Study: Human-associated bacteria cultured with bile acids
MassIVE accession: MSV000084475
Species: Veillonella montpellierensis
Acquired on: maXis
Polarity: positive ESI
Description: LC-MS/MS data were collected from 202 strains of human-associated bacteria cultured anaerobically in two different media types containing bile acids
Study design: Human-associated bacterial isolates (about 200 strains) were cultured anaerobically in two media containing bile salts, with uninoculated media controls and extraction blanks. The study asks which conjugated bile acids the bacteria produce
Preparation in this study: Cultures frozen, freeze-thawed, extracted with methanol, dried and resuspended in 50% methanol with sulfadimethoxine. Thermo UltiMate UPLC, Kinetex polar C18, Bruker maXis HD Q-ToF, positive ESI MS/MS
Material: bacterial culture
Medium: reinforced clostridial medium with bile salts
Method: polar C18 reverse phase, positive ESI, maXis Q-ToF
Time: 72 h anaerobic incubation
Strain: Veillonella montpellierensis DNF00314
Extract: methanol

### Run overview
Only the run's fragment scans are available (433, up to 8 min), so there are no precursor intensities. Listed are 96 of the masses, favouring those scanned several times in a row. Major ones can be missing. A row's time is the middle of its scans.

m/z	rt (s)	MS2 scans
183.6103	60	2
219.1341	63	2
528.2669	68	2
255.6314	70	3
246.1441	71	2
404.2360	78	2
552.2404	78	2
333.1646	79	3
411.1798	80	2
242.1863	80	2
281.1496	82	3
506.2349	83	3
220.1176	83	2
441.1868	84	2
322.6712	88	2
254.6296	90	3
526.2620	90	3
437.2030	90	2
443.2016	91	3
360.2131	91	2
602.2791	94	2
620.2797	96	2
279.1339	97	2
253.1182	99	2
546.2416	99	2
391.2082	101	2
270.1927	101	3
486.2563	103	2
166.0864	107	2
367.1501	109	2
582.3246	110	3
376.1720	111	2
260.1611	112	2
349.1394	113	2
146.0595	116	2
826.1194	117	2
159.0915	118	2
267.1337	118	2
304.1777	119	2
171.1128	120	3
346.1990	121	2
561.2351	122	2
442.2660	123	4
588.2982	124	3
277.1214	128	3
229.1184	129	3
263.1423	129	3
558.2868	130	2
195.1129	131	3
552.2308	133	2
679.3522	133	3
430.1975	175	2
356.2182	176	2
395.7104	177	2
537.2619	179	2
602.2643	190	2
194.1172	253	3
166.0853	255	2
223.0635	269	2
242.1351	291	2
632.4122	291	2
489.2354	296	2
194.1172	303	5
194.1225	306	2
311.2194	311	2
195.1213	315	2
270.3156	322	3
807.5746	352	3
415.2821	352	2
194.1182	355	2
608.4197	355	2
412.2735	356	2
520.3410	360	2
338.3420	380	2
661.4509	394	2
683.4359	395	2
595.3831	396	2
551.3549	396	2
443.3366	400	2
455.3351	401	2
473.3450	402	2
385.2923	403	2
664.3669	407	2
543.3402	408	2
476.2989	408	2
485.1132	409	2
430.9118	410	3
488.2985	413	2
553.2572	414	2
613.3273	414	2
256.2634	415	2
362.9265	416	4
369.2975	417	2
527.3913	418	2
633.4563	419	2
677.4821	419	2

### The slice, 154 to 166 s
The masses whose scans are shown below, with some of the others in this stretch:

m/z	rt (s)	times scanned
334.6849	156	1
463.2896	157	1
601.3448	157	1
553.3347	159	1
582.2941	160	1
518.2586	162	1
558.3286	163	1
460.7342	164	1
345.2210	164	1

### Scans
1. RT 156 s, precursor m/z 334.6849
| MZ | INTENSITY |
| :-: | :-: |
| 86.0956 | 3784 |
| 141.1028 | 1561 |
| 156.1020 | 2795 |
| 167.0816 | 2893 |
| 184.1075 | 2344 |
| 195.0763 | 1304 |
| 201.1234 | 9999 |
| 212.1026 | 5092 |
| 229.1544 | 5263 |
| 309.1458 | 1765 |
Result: By mass alone: 86.0956 C5H12N+.

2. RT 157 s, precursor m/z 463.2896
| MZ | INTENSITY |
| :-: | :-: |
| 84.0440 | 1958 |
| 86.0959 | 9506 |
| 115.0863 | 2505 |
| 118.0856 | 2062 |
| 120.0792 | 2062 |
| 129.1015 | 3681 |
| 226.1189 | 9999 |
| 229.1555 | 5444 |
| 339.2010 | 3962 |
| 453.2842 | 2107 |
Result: By mass alone: 118.0856 C5H12NO2+, 115.0863 C5H11N2O+, 86.0959 C5H12N+, 84.0440 C4H6NO+.

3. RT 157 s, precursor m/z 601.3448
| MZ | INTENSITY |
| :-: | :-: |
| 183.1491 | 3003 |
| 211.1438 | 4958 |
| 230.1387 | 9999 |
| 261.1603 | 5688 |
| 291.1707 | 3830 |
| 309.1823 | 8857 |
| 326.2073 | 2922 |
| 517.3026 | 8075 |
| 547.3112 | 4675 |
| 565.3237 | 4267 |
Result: Best ion formula, uncertain: C28H49N4O10+. Estimated probability 0.76.
Peaks: 565.3237 = C28H45N4O8+ | 547.3112 = C28H43N4O7+ | 326.2073 = C16H28N3O4+ | 309.1823 = C16H25N2O4+ | 291.1707 = C16H23N2O3+ | 261.1603 = C15H21N2O2+ | 230.1387 = C11H20NO4+ | 211.1438 = C11H19N2O2+ | 183.1491 = C10H19N2O+

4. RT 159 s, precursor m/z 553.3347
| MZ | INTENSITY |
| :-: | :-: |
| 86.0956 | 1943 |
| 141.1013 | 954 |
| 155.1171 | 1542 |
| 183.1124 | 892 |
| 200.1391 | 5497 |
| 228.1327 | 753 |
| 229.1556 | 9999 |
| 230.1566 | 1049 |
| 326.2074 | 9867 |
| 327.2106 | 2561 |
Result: Tentatively CCC(C)C(NC(=O)C(N)CC(N)=O)C(=O)N1CCCC1C(=O)N1CCCC1C(=O)NC(CC(C)C)C(=O)O or a related isomer (C26H44N6O7, [M+H]+). Estimated probability 0.53. Likely class: Polypeptides.
Peaks: 326.2074 = C16H28N3O4+ | 229.1556 = C11H21N2O3+ | 200.1391 = C9H18N3O2+ | 183.1124 = C9H15N2O2+ | 155.1171 = C8H15N2O+ | 141.1013 = C7H13N2O+ | 86.0956 = C5H12N+

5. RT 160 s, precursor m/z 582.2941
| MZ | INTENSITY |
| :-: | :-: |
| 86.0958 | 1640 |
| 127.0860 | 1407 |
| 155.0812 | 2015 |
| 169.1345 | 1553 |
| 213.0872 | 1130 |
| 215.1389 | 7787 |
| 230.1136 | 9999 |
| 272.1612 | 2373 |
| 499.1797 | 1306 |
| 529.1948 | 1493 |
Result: By mass alone: 169.1345 C9H17N2O+, 86.0958 C5H12N+.

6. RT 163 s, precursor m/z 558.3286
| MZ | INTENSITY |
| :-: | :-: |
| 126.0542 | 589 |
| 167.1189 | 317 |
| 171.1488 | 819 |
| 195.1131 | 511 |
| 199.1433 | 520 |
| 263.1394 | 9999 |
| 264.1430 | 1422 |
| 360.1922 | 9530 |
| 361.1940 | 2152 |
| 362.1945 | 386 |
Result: Likely CC(C)C(N)C(=O)NC(C(=O)N1CCCC1C(=O)N1CCCC1C(=O)NC(Cc1ccccc1)C(=O)O)C(C)C or a close isomer (C29H43N5O6, [M+H]+). Estimated probability 0.78. Likely class: Polypeptides.
Peaks: 360.1922 = C19H26N3O4+ | 263.1394 = C14H19N2O3+ | 199.1433 = C10H19N2O2+ | 195.1131 = C10H15N2O2+ | 171.1488 = C9H19N2O+ | 126.0542 = C6H8NO2+

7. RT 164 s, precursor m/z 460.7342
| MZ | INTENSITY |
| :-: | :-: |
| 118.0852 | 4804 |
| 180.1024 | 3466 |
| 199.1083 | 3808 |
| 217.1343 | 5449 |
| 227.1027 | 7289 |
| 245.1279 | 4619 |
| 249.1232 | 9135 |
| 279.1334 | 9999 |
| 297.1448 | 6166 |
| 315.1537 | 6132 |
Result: Not annotated.

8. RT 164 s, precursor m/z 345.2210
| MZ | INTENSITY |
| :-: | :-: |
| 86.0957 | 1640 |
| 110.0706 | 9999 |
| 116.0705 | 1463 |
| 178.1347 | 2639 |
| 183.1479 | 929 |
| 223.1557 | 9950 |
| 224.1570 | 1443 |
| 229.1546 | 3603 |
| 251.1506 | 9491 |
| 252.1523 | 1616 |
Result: Probably not a sample metabolite as such: magnesium adduct ion, MgC13H34N2O5Na+. Estimated probability 0.51.

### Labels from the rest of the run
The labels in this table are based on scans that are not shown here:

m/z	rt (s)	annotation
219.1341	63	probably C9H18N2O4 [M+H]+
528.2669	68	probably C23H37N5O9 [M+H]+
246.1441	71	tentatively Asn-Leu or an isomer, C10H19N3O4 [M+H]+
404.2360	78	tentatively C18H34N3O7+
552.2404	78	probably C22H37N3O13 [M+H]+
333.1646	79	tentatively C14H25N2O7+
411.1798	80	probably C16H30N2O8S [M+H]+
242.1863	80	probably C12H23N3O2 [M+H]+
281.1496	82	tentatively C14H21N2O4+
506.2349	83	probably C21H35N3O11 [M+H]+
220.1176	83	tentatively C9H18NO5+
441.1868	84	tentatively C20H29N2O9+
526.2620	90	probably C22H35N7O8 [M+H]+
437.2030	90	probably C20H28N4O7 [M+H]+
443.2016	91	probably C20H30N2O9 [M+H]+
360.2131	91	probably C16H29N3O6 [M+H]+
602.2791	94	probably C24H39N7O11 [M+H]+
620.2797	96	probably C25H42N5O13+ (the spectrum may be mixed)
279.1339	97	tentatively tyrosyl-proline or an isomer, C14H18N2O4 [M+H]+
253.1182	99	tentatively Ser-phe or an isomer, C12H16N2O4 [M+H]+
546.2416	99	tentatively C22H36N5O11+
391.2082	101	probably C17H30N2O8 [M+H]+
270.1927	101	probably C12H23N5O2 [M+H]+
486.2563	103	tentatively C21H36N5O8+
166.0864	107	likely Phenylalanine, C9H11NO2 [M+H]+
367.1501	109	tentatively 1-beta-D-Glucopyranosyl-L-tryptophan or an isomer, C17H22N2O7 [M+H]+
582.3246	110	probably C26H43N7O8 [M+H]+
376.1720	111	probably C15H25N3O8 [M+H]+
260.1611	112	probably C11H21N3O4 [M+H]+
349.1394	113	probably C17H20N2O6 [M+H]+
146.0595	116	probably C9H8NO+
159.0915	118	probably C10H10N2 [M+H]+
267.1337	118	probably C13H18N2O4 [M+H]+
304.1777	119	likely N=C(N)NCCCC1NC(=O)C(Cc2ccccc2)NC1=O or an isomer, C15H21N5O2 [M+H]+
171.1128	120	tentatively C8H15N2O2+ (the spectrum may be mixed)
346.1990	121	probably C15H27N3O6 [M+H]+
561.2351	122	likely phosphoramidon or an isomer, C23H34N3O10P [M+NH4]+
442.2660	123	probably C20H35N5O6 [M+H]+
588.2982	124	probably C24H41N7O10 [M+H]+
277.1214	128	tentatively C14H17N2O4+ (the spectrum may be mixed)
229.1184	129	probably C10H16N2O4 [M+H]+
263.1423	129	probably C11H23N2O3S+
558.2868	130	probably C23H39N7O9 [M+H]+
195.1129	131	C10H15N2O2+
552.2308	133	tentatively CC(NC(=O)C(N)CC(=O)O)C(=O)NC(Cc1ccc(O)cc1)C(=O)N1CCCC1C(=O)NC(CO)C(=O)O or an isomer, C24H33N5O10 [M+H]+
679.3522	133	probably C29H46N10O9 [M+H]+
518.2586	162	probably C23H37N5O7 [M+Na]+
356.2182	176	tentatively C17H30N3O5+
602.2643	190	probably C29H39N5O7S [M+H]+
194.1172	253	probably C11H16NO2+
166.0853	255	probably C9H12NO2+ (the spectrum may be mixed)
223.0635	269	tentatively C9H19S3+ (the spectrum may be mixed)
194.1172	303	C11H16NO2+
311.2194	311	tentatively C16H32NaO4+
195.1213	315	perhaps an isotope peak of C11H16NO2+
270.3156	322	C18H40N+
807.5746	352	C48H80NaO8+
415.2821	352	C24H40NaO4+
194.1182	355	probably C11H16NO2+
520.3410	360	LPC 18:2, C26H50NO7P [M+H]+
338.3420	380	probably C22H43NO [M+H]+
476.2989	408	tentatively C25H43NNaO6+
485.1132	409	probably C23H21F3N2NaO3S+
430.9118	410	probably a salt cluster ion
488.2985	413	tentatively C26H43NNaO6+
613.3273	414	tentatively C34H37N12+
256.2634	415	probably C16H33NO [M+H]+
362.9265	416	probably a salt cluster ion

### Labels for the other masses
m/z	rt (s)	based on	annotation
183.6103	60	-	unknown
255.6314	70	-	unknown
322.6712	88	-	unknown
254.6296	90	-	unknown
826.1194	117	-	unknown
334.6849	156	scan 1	unknown
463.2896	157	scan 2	unknown
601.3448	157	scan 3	tentatively C28H49N4O10+
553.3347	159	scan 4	tentatively CCC(C)C(NC(=O)C(N)CC(N)=O)C(=O)N1CCCC1C(=O)N1CCCC1C(=O)NC(CC(C)C)C(=O)O or an isomer, C26H44N6O7 [M+H]+
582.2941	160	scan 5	unknown
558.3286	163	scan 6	likely CC(C)C(N)C(=O)NC(C(=O)N1CCCC1C(=O)N1CCCC1C(=O)NC(Cc1ccccc1)C(=O)O)C(C)C or an isomer, C29H43N5O6 [M+H]+
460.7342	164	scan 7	unknown
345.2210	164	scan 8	probably a magnesium adduct ion
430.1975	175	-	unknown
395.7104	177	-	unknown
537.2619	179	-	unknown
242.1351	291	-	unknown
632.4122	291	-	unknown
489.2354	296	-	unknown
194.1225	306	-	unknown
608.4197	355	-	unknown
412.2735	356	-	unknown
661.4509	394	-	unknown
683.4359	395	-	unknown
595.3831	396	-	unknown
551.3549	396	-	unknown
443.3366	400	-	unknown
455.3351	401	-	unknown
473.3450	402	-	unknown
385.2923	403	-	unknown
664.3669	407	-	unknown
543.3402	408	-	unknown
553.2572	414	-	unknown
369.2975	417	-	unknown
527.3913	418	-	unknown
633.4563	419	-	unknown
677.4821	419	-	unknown